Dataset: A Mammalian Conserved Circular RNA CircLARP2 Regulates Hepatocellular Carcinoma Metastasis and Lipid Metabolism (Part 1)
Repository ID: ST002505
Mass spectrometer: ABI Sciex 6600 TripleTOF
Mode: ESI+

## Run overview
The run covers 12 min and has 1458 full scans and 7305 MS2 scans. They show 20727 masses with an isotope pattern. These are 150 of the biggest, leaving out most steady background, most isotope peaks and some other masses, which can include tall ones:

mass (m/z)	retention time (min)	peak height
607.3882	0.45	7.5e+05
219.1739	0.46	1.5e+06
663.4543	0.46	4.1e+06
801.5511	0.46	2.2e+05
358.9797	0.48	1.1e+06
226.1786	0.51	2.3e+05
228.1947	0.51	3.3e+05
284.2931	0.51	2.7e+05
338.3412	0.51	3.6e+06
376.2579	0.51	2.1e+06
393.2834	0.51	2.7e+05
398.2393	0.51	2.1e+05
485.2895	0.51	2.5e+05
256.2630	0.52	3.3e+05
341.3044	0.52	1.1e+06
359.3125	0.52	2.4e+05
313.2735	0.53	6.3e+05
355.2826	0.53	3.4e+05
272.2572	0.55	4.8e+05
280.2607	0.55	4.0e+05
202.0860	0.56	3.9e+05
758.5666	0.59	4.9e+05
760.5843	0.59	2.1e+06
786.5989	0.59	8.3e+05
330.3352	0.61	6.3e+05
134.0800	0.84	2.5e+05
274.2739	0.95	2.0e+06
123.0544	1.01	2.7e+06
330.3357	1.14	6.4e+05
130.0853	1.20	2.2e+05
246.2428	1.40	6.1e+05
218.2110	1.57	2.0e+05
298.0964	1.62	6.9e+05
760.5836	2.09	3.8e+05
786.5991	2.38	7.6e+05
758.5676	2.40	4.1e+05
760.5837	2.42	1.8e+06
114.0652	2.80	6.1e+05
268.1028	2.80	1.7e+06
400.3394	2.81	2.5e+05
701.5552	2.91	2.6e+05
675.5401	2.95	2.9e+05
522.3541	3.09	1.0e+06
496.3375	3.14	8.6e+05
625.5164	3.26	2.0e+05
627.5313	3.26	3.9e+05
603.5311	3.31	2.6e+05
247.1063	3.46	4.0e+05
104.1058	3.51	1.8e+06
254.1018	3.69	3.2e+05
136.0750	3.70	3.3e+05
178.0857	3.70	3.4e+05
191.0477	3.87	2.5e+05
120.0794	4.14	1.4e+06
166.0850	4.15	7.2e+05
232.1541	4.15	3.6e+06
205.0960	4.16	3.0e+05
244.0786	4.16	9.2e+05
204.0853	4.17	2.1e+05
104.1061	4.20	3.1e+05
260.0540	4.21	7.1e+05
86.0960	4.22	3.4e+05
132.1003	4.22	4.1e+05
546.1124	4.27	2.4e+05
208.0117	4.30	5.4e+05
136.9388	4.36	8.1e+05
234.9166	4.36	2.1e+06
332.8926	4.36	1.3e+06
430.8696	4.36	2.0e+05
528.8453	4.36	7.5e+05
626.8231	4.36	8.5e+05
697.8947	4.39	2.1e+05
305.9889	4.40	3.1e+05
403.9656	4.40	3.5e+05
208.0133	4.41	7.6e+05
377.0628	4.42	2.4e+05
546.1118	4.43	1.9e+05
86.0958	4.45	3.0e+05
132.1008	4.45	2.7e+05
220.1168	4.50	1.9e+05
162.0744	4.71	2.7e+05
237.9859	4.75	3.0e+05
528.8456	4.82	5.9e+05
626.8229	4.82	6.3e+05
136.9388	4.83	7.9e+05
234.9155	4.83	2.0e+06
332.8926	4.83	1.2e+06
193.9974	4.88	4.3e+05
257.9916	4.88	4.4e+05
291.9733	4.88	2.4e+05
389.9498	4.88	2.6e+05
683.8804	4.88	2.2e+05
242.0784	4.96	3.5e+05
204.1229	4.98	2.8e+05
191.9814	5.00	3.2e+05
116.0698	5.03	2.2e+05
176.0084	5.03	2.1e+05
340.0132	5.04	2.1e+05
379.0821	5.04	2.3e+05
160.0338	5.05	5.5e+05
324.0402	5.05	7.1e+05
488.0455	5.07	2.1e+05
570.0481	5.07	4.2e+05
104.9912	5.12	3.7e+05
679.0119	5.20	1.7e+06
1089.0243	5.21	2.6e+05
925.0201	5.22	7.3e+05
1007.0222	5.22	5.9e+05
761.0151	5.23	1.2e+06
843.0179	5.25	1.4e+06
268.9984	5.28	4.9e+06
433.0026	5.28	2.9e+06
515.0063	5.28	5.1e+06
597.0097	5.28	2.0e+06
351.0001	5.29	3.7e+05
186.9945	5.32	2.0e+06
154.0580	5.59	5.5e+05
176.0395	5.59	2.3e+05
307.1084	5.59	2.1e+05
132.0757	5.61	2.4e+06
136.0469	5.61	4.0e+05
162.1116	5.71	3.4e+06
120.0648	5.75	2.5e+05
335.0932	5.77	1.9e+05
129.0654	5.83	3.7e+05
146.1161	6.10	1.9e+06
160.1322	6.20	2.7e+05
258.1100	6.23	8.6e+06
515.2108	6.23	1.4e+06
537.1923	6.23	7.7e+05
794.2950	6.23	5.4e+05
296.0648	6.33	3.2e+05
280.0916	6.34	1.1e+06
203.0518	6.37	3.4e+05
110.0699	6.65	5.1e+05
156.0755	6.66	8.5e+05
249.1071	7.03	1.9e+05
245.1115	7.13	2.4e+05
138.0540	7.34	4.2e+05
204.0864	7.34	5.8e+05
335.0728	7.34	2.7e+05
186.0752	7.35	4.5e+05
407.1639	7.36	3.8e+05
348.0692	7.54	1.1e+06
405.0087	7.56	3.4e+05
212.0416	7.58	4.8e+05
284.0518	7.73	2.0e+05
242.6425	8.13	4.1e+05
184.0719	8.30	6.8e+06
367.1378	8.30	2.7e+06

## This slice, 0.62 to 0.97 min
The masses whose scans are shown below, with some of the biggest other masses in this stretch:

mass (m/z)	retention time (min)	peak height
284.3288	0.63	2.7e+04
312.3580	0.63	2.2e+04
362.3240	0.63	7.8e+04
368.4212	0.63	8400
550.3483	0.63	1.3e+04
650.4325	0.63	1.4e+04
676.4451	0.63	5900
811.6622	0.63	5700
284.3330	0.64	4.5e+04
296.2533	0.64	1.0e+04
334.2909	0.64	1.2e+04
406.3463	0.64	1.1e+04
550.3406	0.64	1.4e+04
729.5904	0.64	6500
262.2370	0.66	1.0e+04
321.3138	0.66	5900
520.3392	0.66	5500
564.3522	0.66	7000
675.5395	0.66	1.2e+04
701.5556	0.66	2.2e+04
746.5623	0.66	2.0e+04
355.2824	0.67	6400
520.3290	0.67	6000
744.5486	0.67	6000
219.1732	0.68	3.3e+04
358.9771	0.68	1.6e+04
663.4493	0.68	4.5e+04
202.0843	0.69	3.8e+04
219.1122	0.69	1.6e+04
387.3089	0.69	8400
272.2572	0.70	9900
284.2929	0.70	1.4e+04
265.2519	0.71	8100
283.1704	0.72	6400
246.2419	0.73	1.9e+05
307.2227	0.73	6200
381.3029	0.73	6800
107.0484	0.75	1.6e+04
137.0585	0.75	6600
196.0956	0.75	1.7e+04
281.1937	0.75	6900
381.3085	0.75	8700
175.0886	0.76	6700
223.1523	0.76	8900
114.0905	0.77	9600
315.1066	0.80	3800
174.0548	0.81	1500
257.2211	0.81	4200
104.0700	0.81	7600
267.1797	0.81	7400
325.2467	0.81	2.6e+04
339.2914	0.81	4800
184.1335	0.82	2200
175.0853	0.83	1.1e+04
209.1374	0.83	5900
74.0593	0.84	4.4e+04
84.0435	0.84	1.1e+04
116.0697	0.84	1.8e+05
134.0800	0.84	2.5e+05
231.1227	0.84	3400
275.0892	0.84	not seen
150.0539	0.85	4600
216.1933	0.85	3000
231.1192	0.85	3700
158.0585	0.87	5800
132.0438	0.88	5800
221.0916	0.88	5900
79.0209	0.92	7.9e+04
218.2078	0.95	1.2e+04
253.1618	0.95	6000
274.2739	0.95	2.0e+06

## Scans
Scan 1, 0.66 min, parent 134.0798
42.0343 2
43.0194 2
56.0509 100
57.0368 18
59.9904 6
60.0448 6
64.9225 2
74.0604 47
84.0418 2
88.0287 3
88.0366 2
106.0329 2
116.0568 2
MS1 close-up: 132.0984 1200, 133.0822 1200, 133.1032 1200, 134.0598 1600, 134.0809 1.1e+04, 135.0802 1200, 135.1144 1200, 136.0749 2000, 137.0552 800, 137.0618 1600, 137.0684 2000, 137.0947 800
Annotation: Composition C5H12NO3+; not identified further. This ion alone may not settle the call.

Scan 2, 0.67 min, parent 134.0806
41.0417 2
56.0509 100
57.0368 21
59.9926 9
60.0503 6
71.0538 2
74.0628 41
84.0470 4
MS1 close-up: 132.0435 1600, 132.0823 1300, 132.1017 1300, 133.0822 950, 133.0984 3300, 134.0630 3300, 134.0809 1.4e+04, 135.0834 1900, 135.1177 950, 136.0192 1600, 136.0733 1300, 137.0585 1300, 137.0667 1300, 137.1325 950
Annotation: Composition C5H12NO3+; not identified further. This ion alone may not settle the call.

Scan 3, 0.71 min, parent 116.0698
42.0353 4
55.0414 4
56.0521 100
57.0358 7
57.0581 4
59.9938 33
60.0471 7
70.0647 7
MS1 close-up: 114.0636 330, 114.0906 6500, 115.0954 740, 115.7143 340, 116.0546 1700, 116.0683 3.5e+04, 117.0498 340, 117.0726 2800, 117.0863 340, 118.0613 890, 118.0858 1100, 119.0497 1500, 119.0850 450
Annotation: Composition C5H10NO2+; not identified further. A better scan would help confirm this. Much of the strong signal is not assigned to this ion.

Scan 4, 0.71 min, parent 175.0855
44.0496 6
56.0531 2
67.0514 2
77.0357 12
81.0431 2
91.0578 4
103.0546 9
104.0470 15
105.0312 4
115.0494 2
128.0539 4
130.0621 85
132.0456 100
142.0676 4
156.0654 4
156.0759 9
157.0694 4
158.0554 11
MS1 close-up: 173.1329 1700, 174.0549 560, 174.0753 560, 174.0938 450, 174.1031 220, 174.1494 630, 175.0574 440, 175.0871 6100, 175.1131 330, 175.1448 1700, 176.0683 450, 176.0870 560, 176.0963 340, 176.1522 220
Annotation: Composition C10H11N2O+; not identified further. A better scan would help confirm this. Much of the strong signal is not assigned to this ion.

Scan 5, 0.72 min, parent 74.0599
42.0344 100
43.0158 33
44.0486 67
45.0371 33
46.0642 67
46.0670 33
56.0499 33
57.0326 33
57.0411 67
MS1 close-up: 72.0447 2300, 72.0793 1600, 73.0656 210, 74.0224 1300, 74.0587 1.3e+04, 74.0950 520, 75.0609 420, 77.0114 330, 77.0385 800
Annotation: Comes out with scan 1, whose fragments include this mass, so it may be a piece formed before the scan. Without that clue: C3H8NO+; most likely C3H7NO as [M+H]+. No structure assigned.
Fragment ions: 42.0344 = C2H4N+ (CH4O lost); 44.0486 = C2H6N+ (CH2O lost); 46.0642 = C2H8N+ (CO lost); 56.0499 = C3H6N+ (H2O lost); 57.0326 = C3H5O+ (NH3 lost)

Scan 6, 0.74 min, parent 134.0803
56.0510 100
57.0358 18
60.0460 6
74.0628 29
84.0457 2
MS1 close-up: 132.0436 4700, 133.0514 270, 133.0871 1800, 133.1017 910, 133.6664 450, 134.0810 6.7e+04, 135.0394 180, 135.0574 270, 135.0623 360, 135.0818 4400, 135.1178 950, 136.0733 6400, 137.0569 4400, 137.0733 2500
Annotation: Composition C5H12NO3+; not identified further. This ion alone may not settle the call.

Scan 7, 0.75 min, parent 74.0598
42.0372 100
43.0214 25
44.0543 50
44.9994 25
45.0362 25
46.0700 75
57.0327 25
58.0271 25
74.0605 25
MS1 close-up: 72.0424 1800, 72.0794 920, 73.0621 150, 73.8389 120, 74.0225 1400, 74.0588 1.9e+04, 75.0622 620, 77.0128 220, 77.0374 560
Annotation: Elutes with scan 1, which has this ion among its fragments, so it may be a piece broken off in the ion source. Without that clue: Best ion formula, uncertain: C3H8NO+. Much of the strong signal is not assigned to this ion.

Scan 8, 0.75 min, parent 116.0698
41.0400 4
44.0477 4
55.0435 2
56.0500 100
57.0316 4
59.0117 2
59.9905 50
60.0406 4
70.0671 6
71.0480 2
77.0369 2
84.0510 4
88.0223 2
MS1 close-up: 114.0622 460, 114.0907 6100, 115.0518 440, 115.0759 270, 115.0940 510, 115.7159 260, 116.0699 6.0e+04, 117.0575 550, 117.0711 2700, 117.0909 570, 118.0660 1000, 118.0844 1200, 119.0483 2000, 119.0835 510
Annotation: C5H10NO2+; most likely C5H11NO3 as [M+H-H2O]+. No structure assigned. This ion alone may not settle the call.
Fragment ions: 56.0500 = C3H6N+ (C2H4O2 lost)

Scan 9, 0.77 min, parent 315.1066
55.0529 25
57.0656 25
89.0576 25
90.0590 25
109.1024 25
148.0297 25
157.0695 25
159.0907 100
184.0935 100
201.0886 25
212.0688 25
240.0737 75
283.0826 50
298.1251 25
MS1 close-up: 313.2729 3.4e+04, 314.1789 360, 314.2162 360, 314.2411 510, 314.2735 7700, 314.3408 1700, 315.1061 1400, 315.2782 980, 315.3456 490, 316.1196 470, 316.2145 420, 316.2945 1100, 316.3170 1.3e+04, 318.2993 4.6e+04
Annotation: Mass differences fit C2H5NO2 to 240.0737. Fragments with one fitting formula: 109.1024 C8H13+, 55.0529 C4H7+. The spectrum may be mixed.

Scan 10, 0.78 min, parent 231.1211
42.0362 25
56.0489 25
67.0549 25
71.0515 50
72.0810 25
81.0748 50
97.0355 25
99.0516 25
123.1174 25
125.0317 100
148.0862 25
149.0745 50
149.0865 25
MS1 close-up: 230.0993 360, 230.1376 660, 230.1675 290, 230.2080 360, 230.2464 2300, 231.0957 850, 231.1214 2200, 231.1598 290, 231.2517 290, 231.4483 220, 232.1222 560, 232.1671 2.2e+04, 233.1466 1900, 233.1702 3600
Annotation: Fragments with one fitting formula: 72.0810 C4H10N+, 67.0549 C5H7+, 56.0489 C3H6N+.

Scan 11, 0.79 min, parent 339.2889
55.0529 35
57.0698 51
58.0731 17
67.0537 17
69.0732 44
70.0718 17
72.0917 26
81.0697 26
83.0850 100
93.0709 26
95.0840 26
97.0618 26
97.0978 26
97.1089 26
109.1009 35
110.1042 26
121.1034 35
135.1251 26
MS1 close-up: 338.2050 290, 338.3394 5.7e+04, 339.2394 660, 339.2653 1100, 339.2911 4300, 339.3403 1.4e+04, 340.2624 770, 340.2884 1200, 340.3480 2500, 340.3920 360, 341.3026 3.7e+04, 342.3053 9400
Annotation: Composition C21H39O3+; not identified further. Much of the strong signal is not assigned to this ion. The spectrum may be mixed.

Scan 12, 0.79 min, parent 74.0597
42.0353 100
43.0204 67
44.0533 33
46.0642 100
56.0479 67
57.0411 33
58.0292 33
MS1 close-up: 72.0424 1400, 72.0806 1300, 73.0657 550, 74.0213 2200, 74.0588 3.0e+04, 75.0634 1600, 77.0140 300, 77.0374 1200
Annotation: Elutes with scan 1, which has this ion among its fragments, so it may be a piece formed before the scan. Without that clue: Composition C3H8NO+; not identified further. A better scan would help confirm this.

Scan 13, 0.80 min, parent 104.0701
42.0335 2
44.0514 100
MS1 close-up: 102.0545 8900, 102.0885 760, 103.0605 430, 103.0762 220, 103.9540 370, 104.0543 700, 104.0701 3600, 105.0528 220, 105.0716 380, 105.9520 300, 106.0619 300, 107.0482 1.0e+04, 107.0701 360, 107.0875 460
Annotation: Composition C4H10NO2+; not identified further. A better scan would help confirm this. Much of the strong signal is not assigned to this ion.

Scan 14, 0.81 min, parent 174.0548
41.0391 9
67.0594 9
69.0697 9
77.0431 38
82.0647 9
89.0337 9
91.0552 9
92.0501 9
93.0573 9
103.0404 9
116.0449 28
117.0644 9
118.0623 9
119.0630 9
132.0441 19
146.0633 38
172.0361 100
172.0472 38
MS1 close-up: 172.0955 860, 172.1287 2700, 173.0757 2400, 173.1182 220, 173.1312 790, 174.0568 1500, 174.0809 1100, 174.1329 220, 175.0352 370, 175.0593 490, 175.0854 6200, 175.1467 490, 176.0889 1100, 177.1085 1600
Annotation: Mass differences fit C2H2O to 132.0441. Fragments with one fitting formula: 92.0501 C6H6N+, 91.0552 C7H7+, 41.0391 C3H5+.

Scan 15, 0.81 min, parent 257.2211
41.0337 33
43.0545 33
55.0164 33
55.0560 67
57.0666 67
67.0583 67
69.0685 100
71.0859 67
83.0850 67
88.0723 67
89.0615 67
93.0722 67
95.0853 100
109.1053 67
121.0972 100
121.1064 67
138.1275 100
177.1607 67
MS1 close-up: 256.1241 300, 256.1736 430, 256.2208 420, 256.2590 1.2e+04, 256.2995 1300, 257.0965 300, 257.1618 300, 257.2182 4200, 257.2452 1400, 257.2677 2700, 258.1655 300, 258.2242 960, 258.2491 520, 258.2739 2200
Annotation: Composition C14H29N2O2+; not identified further. This ion alone may not settle the call. The spectrum may be mixed.

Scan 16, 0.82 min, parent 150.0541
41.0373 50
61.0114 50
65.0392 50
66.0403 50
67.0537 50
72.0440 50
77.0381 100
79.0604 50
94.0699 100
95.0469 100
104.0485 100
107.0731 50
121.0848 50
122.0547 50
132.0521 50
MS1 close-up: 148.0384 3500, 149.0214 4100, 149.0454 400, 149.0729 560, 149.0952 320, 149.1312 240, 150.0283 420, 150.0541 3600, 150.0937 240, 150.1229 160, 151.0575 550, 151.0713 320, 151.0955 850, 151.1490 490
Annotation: Composition C8H8NO2+; not identified further. Much of the strong signal is not assigned to this ion.

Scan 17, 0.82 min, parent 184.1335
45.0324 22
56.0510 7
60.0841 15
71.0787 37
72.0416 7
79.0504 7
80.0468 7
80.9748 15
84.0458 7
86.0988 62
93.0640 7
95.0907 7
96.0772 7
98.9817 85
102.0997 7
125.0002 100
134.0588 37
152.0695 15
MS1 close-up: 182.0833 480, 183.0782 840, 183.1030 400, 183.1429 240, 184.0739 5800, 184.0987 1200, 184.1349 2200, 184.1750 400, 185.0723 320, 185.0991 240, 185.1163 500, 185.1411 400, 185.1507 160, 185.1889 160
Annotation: C10H18NO2+; most likely C10H18NO2 as [M]+. No structure assigned. Much of the strong signal is not assigned to this ion. The spectrum may be mixed.

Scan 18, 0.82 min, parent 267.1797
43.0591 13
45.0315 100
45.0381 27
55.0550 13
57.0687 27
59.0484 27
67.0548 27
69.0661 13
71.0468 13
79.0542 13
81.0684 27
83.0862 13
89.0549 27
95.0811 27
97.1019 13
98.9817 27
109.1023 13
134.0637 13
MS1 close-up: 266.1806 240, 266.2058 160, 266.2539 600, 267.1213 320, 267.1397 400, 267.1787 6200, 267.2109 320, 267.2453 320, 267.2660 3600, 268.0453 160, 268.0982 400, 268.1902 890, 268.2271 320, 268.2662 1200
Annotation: Best ion formula, uncertain: C12H27O6+. The call may need more than this one scan. Much of the strong signal is not assigned to this ion.

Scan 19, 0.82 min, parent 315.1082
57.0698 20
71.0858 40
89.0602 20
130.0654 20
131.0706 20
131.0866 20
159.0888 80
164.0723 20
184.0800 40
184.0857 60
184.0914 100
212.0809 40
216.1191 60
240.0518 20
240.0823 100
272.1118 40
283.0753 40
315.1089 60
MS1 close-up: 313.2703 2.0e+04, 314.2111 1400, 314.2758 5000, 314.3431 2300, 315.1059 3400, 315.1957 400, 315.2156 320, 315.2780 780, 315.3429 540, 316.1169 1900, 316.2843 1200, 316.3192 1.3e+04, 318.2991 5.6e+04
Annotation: Fragments with one fitting formula: 130.0654 C9H8N+, 89.0602 C4H9O2+, 71.0858 C5H11+, 57.0698 C4H9+. Possible markers: 130.0654 (indole methylene), 89.0602 (polyethylene glycol unit).

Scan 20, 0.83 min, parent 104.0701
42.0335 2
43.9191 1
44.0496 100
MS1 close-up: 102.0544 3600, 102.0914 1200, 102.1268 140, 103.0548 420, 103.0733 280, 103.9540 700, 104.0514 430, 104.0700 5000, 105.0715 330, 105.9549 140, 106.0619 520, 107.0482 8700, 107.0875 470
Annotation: Composition C4H10NO2+; not identified further. A better scan would help confirm this.
Ranked candidates for C4H9NO2 [M+H]+: 0.14 Dimethylglycine, CN(C)CC(=O)O; 0.07 N-Ethylglycine, CCNCC(=O)O; 0.04 Methyl L-alaninate, COC(=O)C(C)N; 0.04 2-aminobutyric acid, CCC(N)C(=O)O; 0.04 3-amino-1-hydroxybutan-2-one, CC(N)C(=O)CO; 0.67 other
Fragment ions: 44.0496 = C2H6N+ (C2H4O2 lost)

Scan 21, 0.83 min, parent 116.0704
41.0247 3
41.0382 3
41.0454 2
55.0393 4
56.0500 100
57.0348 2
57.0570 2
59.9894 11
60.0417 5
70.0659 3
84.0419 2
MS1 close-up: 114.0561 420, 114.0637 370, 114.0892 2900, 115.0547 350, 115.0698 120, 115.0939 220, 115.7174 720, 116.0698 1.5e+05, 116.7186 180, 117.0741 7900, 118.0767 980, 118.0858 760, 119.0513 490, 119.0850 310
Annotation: C5H10NO2+; most likely C5H9NO2 as [M+H]+. No structure assigned.
Fragment ions: 56.0500 = C3H6N+ (C2H4O2 lost)

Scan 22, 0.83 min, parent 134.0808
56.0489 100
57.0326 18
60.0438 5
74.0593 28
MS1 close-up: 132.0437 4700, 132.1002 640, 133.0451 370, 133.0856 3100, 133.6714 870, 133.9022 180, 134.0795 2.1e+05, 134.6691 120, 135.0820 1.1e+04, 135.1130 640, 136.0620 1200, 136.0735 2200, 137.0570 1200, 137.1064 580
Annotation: C5H12NO3+; most likely C5H11NO3 as [M+H]+. No structure assigned.
Ranked candidates for C5H11NO3 [M+H]+: 0.19 methyl (2S,3S)-2-amino-3-hydroxybutanoate, COC(=O)C(N)C(C)O; 0.15 N-(1,1-dihydroxypropan-2-yl)acetamide, CC(=O)NC(C)C(O)O; 0.66 other
Fragment ions: 56.0489 = C3H6N+ (C2H6O3 lost); 57.0326 = C3H5O+ (C2H7NO2 lost); 60.0438 = C2H6NO+ (C3H6O2 lost); 74.0593 = C3H8NO+ (C2H4O2 lost)

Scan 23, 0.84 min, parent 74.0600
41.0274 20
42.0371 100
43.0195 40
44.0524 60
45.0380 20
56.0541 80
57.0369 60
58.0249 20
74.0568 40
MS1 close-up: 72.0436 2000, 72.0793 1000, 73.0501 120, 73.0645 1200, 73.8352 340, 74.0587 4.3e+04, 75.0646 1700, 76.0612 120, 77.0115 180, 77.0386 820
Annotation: Comes out with scan 22, whose fragments include this mass, so it may be a piece formed before the scan. Going by this scan only: Composition C3H8NO+; not identified further. Much of the strong signal is not assigned to this ion.

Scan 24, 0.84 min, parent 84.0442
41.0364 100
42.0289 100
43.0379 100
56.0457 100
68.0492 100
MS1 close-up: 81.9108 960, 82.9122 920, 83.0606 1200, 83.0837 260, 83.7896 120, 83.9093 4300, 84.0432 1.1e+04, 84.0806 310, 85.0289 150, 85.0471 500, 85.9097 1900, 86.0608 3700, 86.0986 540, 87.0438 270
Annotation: Composition C4H6NO+; not identified further. Possibly formed in the source.

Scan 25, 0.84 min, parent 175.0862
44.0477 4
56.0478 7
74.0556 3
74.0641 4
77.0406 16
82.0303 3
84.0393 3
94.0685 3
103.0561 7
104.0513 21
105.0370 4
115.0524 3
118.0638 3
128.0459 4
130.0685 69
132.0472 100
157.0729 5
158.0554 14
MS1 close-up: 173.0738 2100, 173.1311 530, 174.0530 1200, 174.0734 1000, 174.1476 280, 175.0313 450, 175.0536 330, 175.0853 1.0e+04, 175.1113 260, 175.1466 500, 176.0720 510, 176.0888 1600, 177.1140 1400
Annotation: Composition C10H11N2O+; not identified further. A better scan would help confirm this. Much of the strong signal is not assigned to this ion.

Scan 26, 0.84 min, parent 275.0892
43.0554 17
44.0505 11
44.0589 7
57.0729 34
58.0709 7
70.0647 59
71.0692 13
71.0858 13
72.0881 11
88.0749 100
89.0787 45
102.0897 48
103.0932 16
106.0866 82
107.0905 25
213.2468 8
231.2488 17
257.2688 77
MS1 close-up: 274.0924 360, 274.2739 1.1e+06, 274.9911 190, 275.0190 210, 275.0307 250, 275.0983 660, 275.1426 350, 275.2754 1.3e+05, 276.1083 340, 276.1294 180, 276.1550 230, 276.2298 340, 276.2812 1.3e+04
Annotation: Fragments with one fitting formula: 106.0866 C4H12NO2+, 88.0749 C4H10NO+, 71.0858 C5H11+, 70.0647 C4H8N+, 44.0505 C2H6N+, 43.0554 C3H7+. Possible markers: 70.0647 (proline immonium).

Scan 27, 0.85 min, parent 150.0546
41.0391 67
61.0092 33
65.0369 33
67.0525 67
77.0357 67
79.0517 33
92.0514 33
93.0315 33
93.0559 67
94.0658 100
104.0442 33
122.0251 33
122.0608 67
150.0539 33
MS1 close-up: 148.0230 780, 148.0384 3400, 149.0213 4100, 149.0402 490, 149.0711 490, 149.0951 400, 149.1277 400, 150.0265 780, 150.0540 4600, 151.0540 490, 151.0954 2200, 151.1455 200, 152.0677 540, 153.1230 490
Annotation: Composition C8H8NO2+; not identified further. A better scan would help confirm this.

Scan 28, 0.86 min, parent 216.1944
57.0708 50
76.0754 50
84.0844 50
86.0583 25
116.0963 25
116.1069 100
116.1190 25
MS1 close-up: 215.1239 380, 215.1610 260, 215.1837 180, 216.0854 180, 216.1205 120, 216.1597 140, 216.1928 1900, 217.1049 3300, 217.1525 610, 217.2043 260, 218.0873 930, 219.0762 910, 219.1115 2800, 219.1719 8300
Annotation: C12H26NO2+; most likely C12H25NO2 as [M+H]+. No structure assigned.
Ranked candidates for C12H25NO2 [M+H]+: 0.40 1-(2-methoxyethyl)-2,2,6,6-tetramethylpiperidin-4-ol, COCCN1C(C)(C)CC(O)CC1(C)C; 0.60 other
Fragment ions: 57.0708 = C4H9+; 76.0754 = C3H10NO+; 116.1069 = C6H14NO+

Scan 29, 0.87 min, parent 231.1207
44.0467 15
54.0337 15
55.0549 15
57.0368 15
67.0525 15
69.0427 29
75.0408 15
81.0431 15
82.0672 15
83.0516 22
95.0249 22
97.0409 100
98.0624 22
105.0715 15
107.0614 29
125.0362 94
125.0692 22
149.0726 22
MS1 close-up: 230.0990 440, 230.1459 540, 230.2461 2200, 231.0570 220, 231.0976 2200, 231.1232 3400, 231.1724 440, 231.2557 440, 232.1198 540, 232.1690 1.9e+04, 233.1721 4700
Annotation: Best ion formula, uncertain: C9H20NaO5+. This ion alone may not settle the call. Much of the strong signal is not assigned to this ion.

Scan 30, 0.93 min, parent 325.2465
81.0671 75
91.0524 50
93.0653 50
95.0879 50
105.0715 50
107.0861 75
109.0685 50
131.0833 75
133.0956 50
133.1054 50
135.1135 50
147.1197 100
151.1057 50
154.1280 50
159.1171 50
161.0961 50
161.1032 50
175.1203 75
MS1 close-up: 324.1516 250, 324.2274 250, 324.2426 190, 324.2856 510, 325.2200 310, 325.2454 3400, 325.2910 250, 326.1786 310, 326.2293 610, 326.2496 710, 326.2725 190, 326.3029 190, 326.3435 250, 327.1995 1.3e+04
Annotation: Fragments with one fitting formula: 133.0956 C5H13N2O2+, 107.0861 C8H11+.

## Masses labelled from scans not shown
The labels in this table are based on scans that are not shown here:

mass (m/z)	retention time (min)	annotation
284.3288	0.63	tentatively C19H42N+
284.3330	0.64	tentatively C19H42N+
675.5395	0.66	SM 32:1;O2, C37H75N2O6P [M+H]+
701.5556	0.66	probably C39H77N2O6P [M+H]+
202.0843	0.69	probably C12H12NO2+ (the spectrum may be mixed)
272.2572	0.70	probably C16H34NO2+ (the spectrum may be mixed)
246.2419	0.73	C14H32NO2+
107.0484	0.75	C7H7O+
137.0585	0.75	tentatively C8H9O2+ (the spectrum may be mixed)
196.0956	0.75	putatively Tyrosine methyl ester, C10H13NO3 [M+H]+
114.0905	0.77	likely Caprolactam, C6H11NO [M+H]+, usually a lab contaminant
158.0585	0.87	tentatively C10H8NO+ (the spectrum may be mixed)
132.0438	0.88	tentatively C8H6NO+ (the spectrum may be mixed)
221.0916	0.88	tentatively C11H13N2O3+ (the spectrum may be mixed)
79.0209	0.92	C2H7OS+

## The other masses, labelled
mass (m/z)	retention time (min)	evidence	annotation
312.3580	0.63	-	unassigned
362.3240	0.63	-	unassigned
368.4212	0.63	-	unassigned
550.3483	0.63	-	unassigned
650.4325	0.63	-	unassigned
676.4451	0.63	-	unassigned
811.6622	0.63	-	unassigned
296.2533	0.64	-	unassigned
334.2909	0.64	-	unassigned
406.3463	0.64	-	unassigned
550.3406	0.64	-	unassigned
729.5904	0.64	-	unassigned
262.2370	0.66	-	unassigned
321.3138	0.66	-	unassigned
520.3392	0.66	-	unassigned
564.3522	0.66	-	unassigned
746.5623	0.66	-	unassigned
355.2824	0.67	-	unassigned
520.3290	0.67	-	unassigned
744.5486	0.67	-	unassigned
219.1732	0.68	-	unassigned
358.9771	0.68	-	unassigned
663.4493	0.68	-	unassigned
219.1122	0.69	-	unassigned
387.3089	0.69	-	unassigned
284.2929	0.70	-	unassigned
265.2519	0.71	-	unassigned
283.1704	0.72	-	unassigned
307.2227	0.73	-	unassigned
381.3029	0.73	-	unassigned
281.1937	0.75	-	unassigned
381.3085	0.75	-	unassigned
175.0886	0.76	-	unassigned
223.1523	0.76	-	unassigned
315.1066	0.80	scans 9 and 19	unassigned
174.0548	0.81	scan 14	unassigned
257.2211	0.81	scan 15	probably C14H29N2O2+ (the spectrum may be mixed)
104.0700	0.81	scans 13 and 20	probably C4H10NO2+ (the spectrum may be mixed)
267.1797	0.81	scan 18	tentatively C12H27O6+ (the spectrum may be mixed)
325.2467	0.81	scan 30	unassigned
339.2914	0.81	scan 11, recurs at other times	probably C21H39O3+ (the spectrum may be mixed) (perhaps background, or a peak's tail)
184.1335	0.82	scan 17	probably C10H18NO2 [M]+ (the spectrum may be mixed)
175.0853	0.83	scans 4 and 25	probably C10H11N2O+ (the spectrum may be mixed)
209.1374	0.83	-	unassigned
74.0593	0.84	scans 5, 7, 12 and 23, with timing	C3H8NO+, probably an in-source fragment of the molecule that gives 134.0800 (C5H11NO3)
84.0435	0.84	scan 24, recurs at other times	probably C4H6NO+ (perhaps background, or a peak's tail)
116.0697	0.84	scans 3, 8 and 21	probably C5H11NO3 [M+H-H2O]+
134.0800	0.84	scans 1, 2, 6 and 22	probably C5H11NO3 [M+H]+
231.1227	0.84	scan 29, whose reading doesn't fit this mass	unassigned
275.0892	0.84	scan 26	unassigned
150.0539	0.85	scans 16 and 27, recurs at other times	probably C8H8NO2+ (the spectrum may be mixed) (perhaps background, or a peak's tail)
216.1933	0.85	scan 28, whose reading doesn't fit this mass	unassigned
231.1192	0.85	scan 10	unassigned
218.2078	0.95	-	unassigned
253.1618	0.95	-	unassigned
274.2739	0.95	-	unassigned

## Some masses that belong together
- At 0.84 min, 2 masses probably come from one molecule, C5H11NO3: 134.0800 [M+H]+ and 74.0593 fragment.